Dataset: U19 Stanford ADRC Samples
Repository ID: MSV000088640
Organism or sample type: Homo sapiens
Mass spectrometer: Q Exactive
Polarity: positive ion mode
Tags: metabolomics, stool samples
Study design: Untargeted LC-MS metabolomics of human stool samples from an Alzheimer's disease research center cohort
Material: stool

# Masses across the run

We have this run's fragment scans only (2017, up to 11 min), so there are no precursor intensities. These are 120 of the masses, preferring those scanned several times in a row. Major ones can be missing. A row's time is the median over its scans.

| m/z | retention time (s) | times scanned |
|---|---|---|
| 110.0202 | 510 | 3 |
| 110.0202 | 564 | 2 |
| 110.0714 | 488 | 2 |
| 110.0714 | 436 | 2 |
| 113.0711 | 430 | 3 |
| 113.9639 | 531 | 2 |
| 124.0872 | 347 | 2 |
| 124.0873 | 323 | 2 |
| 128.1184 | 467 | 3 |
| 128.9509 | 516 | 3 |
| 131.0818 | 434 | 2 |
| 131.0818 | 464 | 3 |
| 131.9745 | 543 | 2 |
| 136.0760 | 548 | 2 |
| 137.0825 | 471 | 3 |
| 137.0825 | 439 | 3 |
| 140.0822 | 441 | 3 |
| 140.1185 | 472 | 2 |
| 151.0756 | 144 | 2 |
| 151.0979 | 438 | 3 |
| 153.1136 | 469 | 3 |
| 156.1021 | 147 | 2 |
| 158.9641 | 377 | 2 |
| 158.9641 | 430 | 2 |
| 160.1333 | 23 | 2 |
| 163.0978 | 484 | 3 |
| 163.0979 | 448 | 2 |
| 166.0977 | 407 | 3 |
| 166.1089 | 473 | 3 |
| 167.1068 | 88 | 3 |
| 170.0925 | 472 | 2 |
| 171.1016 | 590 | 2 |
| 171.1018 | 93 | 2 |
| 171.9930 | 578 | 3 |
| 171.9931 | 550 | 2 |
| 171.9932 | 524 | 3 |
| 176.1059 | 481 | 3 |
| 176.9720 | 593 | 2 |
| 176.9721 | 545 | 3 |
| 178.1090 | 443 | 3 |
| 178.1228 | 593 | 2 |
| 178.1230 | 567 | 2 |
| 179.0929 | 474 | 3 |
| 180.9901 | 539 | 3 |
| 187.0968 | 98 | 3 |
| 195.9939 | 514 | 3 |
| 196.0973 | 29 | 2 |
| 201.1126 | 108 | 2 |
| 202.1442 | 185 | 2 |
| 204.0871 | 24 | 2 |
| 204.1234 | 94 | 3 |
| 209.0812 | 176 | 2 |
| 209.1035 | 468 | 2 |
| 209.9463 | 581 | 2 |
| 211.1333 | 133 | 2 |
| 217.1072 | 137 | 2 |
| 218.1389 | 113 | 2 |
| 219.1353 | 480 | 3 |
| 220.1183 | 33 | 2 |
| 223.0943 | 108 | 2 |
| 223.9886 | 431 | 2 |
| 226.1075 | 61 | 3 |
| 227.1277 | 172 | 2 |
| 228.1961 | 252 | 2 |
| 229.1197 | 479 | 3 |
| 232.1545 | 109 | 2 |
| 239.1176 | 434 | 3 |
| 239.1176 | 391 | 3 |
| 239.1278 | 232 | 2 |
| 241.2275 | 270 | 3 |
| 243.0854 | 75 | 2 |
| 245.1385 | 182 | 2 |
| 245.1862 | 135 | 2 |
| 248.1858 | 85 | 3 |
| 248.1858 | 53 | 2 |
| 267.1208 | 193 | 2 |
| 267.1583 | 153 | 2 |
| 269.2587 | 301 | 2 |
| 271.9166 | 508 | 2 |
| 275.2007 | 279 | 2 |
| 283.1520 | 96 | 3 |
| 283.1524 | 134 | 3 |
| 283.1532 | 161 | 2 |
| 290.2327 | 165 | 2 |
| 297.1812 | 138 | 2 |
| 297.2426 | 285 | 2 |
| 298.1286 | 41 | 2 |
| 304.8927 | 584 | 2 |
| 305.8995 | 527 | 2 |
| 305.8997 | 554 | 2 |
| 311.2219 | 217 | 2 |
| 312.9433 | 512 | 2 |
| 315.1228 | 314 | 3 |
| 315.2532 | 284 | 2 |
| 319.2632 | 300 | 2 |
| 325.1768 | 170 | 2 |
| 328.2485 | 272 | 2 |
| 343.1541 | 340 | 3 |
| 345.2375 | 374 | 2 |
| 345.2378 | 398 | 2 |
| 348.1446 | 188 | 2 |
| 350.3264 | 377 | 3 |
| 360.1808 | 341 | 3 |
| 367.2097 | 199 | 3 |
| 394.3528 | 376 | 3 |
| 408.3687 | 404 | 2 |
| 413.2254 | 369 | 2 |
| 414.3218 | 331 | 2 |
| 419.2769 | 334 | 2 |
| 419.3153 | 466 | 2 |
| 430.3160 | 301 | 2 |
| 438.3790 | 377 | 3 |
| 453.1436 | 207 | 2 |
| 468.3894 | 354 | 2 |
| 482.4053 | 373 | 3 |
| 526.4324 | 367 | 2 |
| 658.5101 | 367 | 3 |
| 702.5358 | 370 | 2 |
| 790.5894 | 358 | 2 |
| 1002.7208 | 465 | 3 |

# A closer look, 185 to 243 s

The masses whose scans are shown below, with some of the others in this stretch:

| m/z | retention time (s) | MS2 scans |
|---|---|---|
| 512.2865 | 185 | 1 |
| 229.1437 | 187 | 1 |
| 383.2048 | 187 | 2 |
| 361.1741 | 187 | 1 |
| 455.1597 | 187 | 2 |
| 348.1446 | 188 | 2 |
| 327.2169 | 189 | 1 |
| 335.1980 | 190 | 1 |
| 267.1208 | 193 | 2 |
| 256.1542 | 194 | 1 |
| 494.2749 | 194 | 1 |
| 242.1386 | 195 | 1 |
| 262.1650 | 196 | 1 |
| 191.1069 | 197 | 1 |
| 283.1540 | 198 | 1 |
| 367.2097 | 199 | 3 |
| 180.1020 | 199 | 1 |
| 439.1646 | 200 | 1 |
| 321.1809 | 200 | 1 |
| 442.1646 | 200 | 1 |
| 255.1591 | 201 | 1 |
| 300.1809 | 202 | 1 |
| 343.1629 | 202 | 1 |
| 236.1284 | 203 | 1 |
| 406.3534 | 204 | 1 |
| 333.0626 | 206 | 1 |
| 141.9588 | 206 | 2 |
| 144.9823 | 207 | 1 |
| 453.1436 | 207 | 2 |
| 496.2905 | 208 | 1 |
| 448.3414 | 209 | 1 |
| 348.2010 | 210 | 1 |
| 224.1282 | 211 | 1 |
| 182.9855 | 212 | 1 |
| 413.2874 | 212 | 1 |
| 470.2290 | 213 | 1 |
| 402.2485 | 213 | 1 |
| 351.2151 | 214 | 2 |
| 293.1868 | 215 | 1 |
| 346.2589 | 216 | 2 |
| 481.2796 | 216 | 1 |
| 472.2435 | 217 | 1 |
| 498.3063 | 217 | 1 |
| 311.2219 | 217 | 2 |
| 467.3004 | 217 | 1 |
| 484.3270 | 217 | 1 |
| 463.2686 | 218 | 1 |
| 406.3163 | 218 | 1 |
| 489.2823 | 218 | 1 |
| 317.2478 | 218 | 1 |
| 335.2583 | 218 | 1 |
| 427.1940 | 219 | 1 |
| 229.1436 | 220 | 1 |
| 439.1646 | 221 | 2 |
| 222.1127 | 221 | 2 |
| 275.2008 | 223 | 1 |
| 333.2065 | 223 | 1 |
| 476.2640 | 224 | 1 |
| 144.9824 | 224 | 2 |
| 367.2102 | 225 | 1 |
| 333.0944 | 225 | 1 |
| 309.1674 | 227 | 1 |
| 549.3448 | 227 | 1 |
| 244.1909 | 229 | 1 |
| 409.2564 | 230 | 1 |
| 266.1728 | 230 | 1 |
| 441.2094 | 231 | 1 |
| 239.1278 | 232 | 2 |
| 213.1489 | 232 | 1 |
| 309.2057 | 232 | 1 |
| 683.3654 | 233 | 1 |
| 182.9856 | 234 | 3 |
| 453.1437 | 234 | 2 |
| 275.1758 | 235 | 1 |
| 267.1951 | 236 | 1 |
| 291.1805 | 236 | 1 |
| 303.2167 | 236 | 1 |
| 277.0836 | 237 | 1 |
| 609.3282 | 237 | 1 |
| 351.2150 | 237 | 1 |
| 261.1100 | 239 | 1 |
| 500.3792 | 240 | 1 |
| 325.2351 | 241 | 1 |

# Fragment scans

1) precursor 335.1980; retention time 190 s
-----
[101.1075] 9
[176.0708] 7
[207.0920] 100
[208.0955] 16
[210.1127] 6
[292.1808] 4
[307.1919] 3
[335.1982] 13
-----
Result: Ion C19H23N6+, likely [M+H]+ of C19H22N6; structure open.
Peak assignments: 101.1075 = C5H13N2+ | 207.0920 = C14H11N2+ | 335.1982 = precursor
Possible structures for C19H22N6 [M+H]+ (probability): CCCCC(N)=NCc1ccc(-c2ccccc2-c2nn[nH]n2)cc1: 0.29 | CN1CCN(Cc2ccc(-c3ccccc3-c3nn[nH]n3)cc2)CC1: 0.17 | other: 0.54

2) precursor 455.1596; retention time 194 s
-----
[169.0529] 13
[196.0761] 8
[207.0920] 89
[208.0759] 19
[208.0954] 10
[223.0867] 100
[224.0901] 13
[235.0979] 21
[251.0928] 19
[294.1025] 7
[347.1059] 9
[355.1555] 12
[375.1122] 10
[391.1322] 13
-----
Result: Ion C22H24ClN6O3+, likely [M+H]+ of C22H23ClN6O3; structure open.
Peak assignments: 169.0529 = C8H10ClN2+ | 196.0761 = C13H10NO+ | 207.0920 = C14H11N2+ | 208.0759 = C14H10NO+ | 223.0867 = C14H11N2O+ | 235.0979 = C14H11N4+ | 251.0928 = C14H11N4O+ | 294.1025 = C20H12N3+ | 347.1059 = C20H16ClN4+ | 355.1555 = C22H19N4O+ | 375.1122 = C20H16ClN6+

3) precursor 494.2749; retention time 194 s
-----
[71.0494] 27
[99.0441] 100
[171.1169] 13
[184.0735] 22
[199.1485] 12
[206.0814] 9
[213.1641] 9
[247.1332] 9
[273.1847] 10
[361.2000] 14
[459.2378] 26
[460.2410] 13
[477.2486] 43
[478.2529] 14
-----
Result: Ion C26H40NO8+, likely [M+NH4]+ of C26H36O8; structure open.
Peak assignments: 71.0494 = C4H7O+ | 99.0441 = C5H7O2+ | 171.1169 = C13H15+ | 199.1485 = C15H19+ | 206.0814 = C11H12NO3+ | 213.1641 = C16H21+ | 247.1332 = C15H19O3+ | 273.1847 = C18H25O2+ | 459.2378 = C26H35O7+ (loss of H2O + NH3) | 477.2486 = C26H37O8+ (loss of NH3)

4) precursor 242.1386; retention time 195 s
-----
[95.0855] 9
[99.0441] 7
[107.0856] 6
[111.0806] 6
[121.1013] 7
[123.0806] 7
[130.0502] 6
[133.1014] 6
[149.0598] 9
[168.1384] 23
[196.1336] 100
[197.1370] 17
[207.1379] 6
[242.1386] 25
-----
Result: Ion C12H20NO4+, likely [M+H]+ of C12H19NO4; structure open.
Peak assignments: 95.0855 = C7H11+ | 99.0441 = C5H7O2+ | 107.0856 = C8H11+ | 111.0806 = C7H11O+ | 121.1013 = C9H13+ | 123.0806 = C8H11O+ | 130.0502 = C5H8NO3+ | 133.1014 = C10H13+ | 149.0598 = C9H9O2+ | 168.1384 = C10H18NO+ (loss of C2H2O3) | 196.1336 = C11H18NO2+ (loss of CH2O2) | 242.1386 = precursor
Possible structures for C12H19NO4 [M+H]+ (probability): CCC(C)(C)C(=O)C(=O)N1CCCC1C(=O)O: 0.07 | CCCCCCC(=O)N1C(=O)CCC1C(=O)O (in silico): 0.04 | other: 0.89

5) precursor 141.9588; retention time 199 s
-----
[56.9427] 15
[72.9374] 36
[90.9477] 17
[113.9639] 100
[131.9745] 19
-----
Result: Likely inorganic or metal-containing ion.

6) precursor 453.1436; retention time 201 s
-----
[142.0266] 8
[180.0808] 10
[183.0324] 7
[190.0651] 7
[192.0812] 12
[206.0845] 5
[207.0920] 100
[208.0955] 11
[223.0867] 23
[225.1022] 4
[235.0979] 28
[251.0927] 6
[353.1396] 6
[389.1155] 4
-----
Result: Ion C22H22ClN6O3+, likely [M+H]+ of C22H21ClN6O3; structure open.
Peak assignments: 142.0266 = C3H9ClNO3+ | 180.0808 = C13H10N+ | 183.0324 = C8H8ClN2O+ | 190.0651 = C14H8N+ | 192.0812 = C14H10N+ | 207.0920 = C14H11N2+ | 223.0867 = C14H11N2O+ | 225.1022 = C14H13N2O+ | 235.0979 = C14H11N4+ | 251.0927 = C14H11N4O+ | 353.1396 = C22H17N4O+

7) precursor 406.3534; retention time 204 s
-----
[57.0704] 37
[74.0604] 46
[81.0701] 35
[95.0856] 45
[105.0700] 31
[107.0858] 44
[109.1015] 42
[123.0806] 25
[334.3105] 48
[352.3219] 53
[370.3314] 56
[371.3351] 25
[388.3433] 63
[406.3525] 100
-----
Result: Tentative composition C22H48NO5+.
Peak assignments: 57.0704 = C4H9+ | 74.0604 = C3H8NO+ | 81.0701 = C6H9+ | 95.0856 = C7H11+ | 105.0700 = C8H9+ | 107.0858 = C8H11+ | 109.1015 = C8H13+ | 123.0806 = C8H11O+ | 334.3105 = C22H40NO+ | 352.3219 = C22H42NO2+ (loss of 3 H2O) | 370.3314 = C22H44NO3+ (loss of 2 H2O) | 388.3433 = C22H46NO4+ (loss of H2O) | 406.3525 = precursor

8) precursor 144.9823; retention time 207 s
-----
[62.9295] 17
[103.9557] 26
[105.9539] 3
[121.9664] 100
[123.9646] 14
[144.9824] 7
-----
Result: Likely inorganic or metal-containing ion.

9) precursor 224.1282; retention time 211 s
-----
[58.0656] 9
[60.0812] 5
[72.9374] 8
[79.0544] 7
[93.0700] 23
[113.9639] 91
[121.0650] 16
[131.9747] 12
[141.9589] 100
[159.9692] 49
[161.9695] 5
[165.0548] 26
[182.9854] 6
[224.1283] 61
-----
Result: The ion is C12H18NO3+. A better scan would help confirm this. Some main peaks are unassigned, so the spectrum may be mixed.

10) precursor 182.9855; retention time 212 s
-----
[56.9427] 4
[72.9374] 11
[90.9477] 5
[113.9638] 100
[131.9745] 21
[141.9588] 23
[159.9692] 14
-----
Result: Likely inorganic or metal-containing ion.

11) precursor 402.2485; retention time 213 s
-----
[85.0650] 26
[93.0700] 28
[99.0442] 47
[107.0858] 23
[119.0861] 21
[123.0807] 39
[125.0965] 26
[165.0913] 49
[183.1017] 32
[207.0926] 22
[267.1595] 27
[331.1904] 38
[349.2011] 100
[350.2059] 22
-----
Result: Ion C20H36NO7+, likely [M+NH4]+ of C20H32O7; structure open.
Peak assignments: 85.0650 = C5H9O+ | 93.0700 = C7H9+ | 99.0442 = C5H7O2+ | 107.0858 = C8H11+ | 119.0861 = C9H11+ | 123.0807 = C8H11O+ | 125.0965 = C8H13O+ | 165.0913 = C10H13O2+ | 183.1017 = C10H15O3+ | 267.1595 = C15H23O4+ | 331.1904 = C20H27O4+ | 349.2011 = C20H29O5+ (loss of 2 H2O + NH3)

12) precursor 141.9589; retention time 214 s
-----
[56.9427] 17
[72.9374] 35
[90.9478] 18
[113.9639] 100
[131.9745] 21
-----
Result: Likely inorganic or metal-containing ion.

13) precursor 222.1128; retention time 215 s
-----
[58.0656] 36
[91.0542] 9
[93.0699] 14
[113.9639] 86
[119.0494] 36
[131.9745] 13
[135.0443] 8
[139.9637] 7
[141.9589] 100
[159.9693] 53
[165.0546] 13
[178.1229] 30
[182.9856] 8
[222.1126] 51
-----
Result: Tentative composition C12H16NO3+. Some main peaks are unassigned, so the spectrum may be mixed.

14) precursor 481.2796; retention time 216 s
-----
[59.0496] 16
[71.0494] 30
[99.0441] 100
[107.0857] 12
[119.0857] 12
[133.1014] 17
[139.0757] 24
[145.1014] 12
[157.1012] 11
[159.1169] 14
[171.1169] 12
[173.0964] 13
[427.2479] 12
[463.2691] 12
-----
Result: Tentative composition C26H41O8+.
Peak assignments: 59.0496 = C3H7O+ | 71.0494 = C4H7O+ | 99.0441 = C5H7O2+ | 107.0857 = C8H11+ | 119.0857 = C9H11+ | 133.1014 = C10H13+ | 139.0757 = C8H11O2+ | 145.1014 = C11H13+ | 157.1012 = C12H13+ | 159.1169 = C12H15+ | 171.1169 = C13H15+ | 173.0964 = C12H13O+ | 427.2479 = C26H35O5+ (loss of 3 H2O) | 463.2691 = C26H39O7+ (loss of H2O)

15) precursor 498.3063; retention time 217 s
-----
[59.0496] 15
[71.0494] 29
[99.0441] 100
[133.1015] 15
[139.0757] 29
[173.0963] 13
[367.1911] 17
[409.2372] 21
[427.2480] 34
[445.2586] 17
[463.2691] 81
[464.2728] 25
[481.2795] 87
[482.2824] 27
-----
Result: Ion C26H44NO8+, likely [M+NH4]+ of C26H40O8; structure open.
Peak assignments: 59.0496 = C3H7O+ | 71.0494 = C4H7O+ | 99.0441 = C5H7O2+ | 133.1015 = C10H13+ | 139.0757 = C8H11O2+ | 173.0963 = C12H13O+ | 367.1911 = C23H27O4+ | 409.2372 = C26H33O4+ | 427.2480 = C26H35O5+ | 445.2586 = C26H37O6+ (loss of 2 H2O + NH3) | 463.2691 = C26H39O7+ (loss of H2O + NH3) | 481.2795 = C26H41O8+ (loss of NH3)

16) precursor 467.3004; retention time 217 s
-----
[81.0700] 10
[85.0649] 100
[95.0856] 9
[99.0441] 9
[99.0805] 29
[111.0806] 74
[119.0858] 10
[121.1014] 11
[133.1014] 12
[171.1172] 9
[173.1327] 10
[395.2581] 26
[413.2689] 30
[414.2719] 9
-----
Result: The ion is C26H43O7+.
Peak assignments: 81.0700 = C6H9+ | 85.0649 = C5H9O+ | 95.0856 = C7H11+ | 99.0441 = C5H7O2+ | 99.0805 = C6H11O+ | 111.0806 = C7H11O+ | 119.0858 = C9H11+ | 121.1014 = C9H13+ | 133.1014 = C10H13+ | 171.1172 = C13H15+ | 173.1327 = C13H17+ | 395.2581 = C26H35O3+ | 413.2689 = C26H37O4+ (loss of 3 H2O)

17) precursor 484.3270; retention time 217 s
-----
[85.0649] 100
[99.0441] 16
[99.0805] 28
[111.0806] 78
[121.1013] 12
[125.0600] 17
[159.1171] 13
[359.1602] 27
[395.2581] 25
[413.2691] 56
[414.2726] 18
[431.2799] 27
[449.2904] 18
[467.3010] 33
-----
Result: Ion C26H46NO7+, likely [M+NH4]+ of C26H42O7; structure open.
Peak assignments: 85.0649 = C5H9O+ | 99.0441 = C5H7O2+ | 99.0805 = C6H11O+ | 111.0806 = C7H11O+ | 121.1013 = C9H13+ | 125.0600 = C7H9O2+ | 159.1171 = C12H15+ | 395.2581 = C26H35O3+ | 413.2691 = C26H37O4+ | 431.2799 = C26H39O5+ (loss of 2 H2O + NH3) | 449.2904 = C26H41O6+ (loss of H2O + NH3) | 467.3010 = C26H43O7+ (loss of NH3)

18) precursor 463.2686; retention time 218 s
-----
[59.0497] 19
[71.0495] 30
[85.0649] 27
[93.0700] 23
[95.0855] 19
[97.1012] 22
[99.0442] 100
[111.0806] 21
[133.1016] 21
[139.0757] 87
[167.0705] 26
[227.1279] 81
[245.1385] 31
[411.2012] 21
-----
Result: Comes out with scan 15, and the two masses fit one molecule, C26H40O8, as [M+NH4]+ there and [M+H-H2O]+ here. The ion is then C26H39O7+.
Peak assignments: 59.0497 = C3H7O+ | 71.0495 = C4H7O+ | 85.0649 = C5H9O+ | 93.0700 = C7H9+ | 95.0855 = C7H11+ | 97.1012 = C7H13+ | 99.0442 = C5H7O2+ | 111.0806 = C7H11O+ | 133.1016 = C10H13+ | 139.0757 = C8H11O2+ | 167.0705 = C9H11O3+ | 227.1279 = C12H19O4+ | 245.1385 = C12H21O5+

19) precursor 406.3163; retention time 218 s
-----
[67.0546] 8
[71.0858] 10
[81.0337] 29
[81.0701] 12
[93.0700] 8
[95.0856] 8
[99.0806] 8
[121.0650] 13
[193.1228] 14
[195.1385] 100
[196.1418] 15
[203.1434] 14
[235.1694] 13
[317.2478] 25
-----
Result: Ion C21H44NO6+, likely [M+NH4]+ of C21H40O6; structure open.
Peak assignments: 67.0546 = C5H7+ | 71.0858 = C5H11+ | 81.0337 = C5H5O+ | 81.0701 = C6H9+ | 93.0700 = C7H9+ | 95.0856 = C7H11+ | 99.0806 = C6H11O+ | 121.0650 = C8H9O+ | 193.1228 = C12H17O2+ | 195.1385 = C12H19O2+ | 203.1434 = C14H19O+ | 317.2478 = C21H33O2+

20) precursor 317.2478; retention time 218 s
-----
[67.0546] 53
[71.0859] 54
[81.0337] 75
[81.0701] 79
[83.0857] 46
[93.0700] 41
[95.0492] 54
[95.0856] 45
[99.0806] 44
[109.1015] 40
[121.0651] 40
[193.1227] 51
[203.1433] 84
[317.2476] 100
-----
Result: The ion is C21H33O2+.
Peak assignments: 67.0546 = C5H7+ | 71.0859 = C5H11+ | 81.0337 = C5H5O+ | 81.0701 = C6H9+ | 83.0857 = C6H11+ | 93.0700 = C7H9+ | 95.0492 = C6H7O+ | 95.0856 = C7H11+ | 99.0806 = C6H11O+ | 109.1015 = C8H13+ | 121.0651 = C8H9O+ | 193.1227 = C12H17O2+ | 203.1433 = C14H19O+ | 317.2476 = precursor

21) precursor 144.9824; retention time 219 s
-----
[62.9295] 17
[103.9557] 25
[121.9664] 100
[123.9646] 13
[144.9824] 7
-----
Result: Likely inorganic or metal-containing ion.

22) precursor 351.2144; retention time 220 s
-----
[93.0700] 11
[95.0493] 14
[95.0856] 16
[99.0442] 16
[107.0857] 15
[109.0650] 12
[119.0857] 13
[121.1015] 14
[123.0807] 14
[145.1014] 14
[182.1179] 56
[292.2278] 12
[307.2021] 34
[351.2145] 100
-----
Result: Ion C18H32NaO5+, likely [M+Na]+ of C18H32O5; structure open. A better scan would help confirm this.
Peak assignments: 93.0700 = C7H9+ | 95.0493 = C6H7O+ | 95.0856 = C7H11+ | 99.0442 = C5H7O2+ | 107.0857 = C8H11+ | 109.0650 = C7H9O+ | 119.0857 = C9H11+ | 121.1015 = C9H13+ | 123.0807 = C8H11O+ | 145.1014 = C11H13+ | 351.2145 = precursor

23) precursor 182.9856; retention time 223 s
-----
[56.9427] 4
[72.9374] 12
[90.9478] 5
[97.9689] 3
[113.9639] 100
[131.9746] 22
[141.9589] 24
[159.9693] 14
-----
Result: Likely inorganic or metal-containing ion.

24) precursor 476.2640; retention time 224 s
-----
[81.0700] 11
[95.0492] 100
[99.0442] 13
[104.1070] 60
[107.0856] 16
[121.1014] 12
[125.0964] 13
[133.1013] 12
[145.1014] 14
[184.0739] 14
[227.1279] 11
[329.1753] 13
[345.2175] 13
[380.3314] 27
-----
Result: Formula candidates: C26H38NO7+, score 0.61. Under C26H38NO7+: fragments: 329.1753 C20H25O4+, 227.1279 C12H19O4+, 145.1014 C11H13+, 133.1013 C10H13+, 125.0964 C8H13O+, 121.1014 C9H13+, 107.0856 C8H11+, 99.0442 C5H7O2+, 95.0492 C6H7O+, 81.0700 C6H9+.

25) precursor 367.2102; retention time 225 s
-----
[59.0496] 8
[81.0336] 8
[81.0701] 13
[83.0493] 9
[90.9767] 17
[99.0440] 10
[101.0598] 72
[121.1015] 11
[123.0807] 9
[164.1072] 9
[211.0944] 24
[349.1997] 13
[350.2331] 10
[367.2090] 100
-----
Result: Losses from the precursor: H2O to 349.1997. By mass alone: 164.1072 C10H14NO+, 123.0807 C8H11O+, 121.1015 C9H13+, 101.0598 C5H9O2+, 99.0440 C5H7O2+, 83.0493 C5H7O+, 81.0701 C6H9+, 81.0336 C5H5O+, 59.0496 C3H7O+.

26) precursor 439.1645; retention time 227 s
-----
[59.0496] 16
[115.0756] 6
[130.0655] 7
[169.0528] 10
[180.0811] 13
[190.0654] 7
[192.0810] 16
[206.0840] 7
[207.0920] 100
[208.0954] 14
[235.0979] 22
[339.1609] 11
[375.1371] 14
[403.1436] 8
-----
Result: Tentatively CC(O)CCc1nc(Cl)c(CO)n1Cc1ccc(-c2ccccc2-c2nn[nH]n2)cc1 or a related isomer (C22H23ClN6O2, [M+H]+).
Peak assignments: 59.0496 = C3H7O+ | 115.0756 = C6H11O2+ | 130.0655 = C9H8N+ | 169.0528 = C8H10ClN2+ | 180.0811 = C13H10N+ | 190.0654 = C14H8N+ | 192.0810 = C14H10N+ | 207.0920 = C14H11N2+ | 235.0979 = C14H11N4+ | 339.1609 = C22H19N4+ | 403.1436 = C22H20ClN6+ (loss of 2 H2O)
Possible structures for C22H23ClN6O2 [M+H]+ (probability): CC(O)CCc1nc(Cl)c(CO)n1Cc1ccc(-c2ccccc2-c2nn[nH]n2)cc1: 0.41 | CCCC(O)c1nc(Cl)c(CO)n1Cc1ccc(-c2ccccc2-c2nn[nH]n2)cc1: 0.06 | other: 0.53

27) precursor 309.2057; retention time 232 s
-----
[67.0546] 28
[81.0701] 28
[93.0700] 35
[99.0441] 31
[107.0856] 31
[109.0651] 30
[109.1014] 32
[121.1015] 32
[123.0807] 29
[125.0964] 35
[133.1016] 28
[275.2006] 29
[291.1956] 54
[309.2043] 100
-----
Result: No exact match. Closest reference: FA 18:3;O2 ([M+H-H2O]+ 293.2111), shifted by +15.9949 (+O). Ion formula C18H29O4+. The link is tentative.
Peak assignments: 67.0546 = C5H7+ | 81.0701 = C6H9+ | 93.0700 = C7H9+ | 99.0441 = C5H7O2+ | 107.0856 = C8H11+ | 109.0651 = C7H9O+ | 109.1014 = C8H13+ | 121.1015 = C9H13+ | 123.0807 = C8H11O+ | 125.0964 = C8H13O+ | 133.1016 = C10H13+ | 291.1956 = C18H27O3+ (loss of H2O) | 309.2043 = precursor

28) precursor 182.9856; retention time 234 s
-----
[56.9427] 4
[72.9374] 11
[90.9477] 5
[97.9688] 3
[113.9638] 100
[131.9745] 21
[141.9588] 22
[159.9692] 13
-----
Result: Likely inorganic or metal-containing ion.

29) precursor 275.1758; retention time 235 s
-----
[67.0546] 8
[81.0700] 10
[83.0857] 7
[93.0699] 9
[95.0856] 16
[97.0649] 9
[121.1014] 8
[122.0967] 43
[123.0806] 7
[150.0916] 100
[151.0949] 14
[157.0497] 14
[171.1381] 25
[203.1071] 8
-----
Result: The ion is C16H23N2O2+. May be an in-source fragment.
Peak assignments: 67.0546 = C5H7+ | 81.0700 = C6H9+ | 83.0857 = C6H11+ | 93.0699 = C7H9+ | 95.0856 = C7H11+ | 97.0649 = C6H9O+ | 121.1014 = C9H13+ | 122.0967 = C8H12N+ | 123.0806 = C8H11O+ | 150.0916 = C9H12NO+ | 171.1381 = C10H19O2+ | 203.1071 = C13H15O2+ (loss of C3H8N2)

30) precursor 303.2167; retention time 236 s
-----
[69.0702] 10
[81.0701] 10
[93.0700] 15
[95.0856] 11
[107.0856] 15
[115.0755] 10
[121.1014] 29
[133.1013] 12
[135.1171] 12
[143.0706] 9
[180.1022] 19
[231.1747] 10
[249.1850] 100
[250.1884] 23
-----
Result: Ion C16H31O5+, likely [M+H]+ of C16H30O5; structure open.
Peak assignments: 69.0702 = C5H9+ | 81.0701 = C6H9+ | 93.0700 = C7H9+ | 95.0856 = C7H11+ | 107.0856 = C8H11+ | 115.0755 = C6H11O2+ | 121.1014 = C9H13+ | 133.1013 = C10H13+ | 135.1171 = C10H15+ | 143.0706 = C7H11O3+ | 231.1747 = C16H23O+ | 249.1850 = C16H25O2+ (loss of 3 H2O)

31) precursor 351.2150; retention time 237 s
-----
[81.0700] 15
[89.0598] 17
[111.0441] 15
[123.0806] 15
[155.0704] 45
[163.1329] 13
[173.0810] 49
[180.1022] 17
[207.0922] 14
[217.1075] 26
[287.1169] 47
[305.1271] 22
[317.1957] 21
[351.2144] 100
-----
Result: By mass alone: 173.0810 C8H13O4+, 163.1329 C8H19O3+, 155.0704 C8H11O3+, 123.0806 C8H11O+, 111.0441 C6H7O2+, 89.0598 C4H9O2+, 81.0700 C6H9+.

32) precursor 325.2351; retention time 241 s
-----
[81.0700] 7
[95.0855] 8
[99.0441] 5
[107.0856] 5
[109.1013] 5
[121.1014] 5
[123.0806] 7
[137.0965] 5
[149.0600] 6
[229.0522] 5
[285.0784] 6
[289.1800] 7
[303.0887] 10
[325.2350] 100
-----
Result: By mass alone: 123.0806 C8H11O+, 121.1014 C9H13+, 109.1013 C8H13+, 107.0856 C8H11+, 99.0441 C5H7O2+, 95.0855 C7H11+, 81.0700 C6H9+.

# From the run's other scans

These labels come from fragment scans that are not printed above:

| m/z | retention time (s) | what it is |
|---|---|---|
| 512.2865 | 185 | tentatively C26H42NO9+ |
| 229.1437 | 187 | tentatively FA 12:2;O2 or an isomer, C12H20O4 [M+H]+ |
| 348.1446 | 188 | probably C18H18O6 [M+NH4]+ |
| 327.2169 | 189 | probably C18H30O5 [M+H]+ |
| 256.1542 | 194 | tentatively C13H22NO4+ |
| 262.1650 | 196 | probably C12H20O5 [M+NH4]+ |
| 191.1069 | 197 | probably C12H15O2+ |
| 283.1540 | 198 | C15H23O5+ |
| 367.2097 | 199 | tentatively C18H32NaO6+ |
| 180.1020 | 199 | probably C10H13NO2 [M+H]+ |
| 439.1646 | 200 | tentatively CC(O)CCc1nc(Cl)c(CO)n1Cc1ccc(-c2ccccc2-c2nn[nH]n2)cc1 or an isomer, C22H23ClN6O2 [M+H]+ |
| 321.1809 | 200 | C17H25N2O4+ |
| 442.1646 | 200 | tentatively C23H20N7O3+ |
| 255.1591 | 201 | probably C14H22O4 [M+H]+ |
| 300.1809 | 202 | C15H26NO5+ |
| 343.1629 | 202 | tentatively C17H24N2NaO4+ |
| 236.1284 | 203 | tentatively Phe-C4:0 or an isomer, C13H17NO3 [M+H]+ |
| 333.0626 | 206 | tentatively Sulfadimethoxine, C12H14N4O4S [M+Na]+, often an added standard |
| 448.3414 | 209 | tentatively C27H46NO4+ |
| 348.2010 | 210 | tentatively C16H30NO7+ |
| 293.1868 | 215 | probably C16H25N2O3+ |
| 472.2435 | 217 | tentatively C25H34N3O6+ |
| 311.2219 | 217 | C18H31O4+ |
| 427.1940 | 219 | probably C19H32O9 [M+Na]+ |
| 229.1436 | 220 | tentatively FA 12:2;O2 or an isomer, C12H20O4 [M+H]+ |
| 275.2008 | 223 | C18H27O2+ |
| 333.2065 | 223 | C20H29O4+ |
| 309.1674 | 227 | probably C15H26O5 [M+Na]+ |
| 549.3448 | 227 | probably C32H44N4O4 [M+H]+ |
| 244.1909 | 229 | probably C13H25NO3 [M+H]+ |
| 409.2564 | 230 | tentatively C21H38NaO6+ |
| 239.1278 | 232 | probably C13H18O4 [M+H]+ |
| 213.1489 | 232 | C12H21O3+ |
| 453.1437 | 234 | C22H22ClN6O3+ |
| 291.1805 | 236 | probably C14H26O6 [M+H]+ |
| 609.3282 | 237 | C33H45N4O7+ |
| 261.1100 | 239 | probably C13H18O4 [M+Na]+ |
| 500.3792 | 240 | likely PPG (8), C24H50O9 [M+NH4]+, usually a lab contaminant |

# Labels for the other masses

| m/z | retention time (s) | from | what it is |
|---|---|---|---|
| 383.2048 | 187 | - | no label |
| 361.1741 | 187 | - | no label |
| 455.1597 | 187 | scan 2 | probably C22H23ClN6O3 [M+H]+ |
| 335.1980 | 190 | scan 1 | probably C19H22N6 [M+H]+ |
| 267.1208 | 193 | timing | probably [M+Na]+ of the molecule that gives 262.1650 (C12H20O5) |
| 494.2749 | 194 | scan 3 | probably C26H36O8 [M+NH4]+ |
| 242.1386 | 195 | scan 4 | probably C12H19NO4 [M+H]+ |
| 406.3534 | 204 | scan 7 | tentatively C22H48NO5+ |
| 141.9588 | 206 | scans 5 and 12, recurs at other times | probably an inorganic or metal-containing ion (perhaps background, or a peak's tail) |
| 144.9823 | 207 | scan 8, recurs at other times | probably an inorganic or metal-containing ion (perhaps background, or a peak's tail) |
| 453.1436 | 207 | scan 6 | probably C22H21ClN6O3 [M+H]+ |
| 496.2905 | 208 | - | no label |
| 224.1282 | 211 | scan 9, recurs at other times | probably C12H18NO3+ (the spectrum may be mixed) (perhaps background, or a peak's tail) |
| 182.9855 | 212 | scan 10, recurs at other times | probably an inorganic or metal-containing ion (perhaps background, or a peak's tail) |
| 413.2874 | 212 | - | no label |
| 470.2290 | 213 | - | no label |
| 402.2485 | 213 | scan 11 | probably C20H32O7 [M+NH4]+ |
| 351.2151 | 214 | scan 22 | probably C18H32O5 [M+Na]+ |
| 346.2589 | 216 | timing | probably [M+NH4]+ of the molecule that gives 351.2151 (C18H32O5) |
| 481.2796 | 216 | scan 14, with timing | probably [M+H]+ of the molecule that gives 498.3063 (C26H40O8) |
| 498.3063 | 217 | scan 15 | probably C26H40O8 [M+NH4]+ |
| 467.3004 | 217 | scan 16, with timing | probably [M+H]+ of the molecule that gives 484.3270 (C26H42O7) |
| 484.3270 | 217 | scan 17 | probably C26H42O7 [M+NH4]+ |
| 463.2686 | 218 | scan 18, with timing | probably [M+H-H2O]+ of the molecule that gives 498.3063 (C26H40O8) |
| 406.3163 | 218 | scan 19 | probably C21H40O6 [M+NH4]+ |
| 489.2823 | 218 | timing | probably [M+Na]+ of the molecule that gives 484.3270 (C26H42O7) |
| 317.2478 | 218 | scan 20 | C21H33O2+ |
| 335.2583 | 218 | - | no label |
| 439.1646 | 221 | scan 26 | tentatively CC(O)CCc1nc(Cl)c(CO)n1Cc1ccc(-c2ccccc2-c2nn[nH]n2)cc1 or an isomer, C22H23ClN6O2 [M+H]+ |
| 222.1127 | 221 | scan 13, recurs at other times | tentatively C12H16NO3+ (the spectrum may be mixed) (perhaps background, or a peak's tail) |
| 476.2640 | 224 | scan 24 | no label |
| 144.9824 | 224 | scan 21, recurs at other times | probably an inorganic or metal-containing ion (perhaps background, or a peak's tail) |
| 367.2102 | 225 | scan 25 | no label |
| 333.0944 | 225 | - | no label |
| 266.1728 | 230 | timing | probably [M+Na]+ of the molecule that gives 244.1909 (C13H25NO3) |
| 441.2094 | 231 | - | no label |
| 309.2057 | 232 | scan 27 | C18H29O4+ |
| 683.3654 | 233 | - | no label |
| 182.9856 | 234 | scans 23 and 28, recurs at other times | probably an inorganic or metal-containing ion (perhaps background, or a peak's tail) |
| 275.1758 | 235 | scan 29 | C16H23N2O2+ |
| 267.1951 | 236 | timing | probably [M+H-2H2O]+ of the molecule that gives 303.2167 (C16H30O5) |
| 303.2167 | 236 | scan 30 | probably C16H30O5 [M+H]+ |
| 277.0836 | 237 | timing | probably [M+K]+ of the molecule that gives 239.1278 (C13H18O4) |
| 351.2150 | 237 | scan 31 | no label |
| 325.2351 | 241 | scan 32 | no label |

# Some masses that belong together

- At 196 s, 2 masses probably come from one molecule, C12H20O5: 262.1650 [M+NH4]+ and 267.1208 [M+Na]+.
- At 214 s, 2 masses probably come from one molecule, C18H32O5: 351.2151 [M+Na]+ and 346.2589 [M+NH4]+.
- At 217 s, 3 masses probably come from one molecule, C26H40O8: 498.3063 [M+NH4]+, 481.2796 [M+H]+ and 463.2686 [M+H-H2O]+.
- At 217 s, 3 masses probably come from one molecule, C26H42O7: 484.3270 [M+NH4]+, 467.3004 [M+H]+ and 489.2823 [M+Na]+.
- At 229 s, 2 masses probably come from one molecule, C13H25NO3: 244.1909 [M+H]+ and 266.1728 [M+Na]+.
- At 232 s, 2 masses probably come from one molecule, C13H18O4: 239.1278 [M+H]+ and 277.0836 [M+K]+.
- At 236 s, 2 masses probably come from one molecule, C16H30O5: 303.2167 [M+H]+ and 267.1951 [M+H-2H2O]+.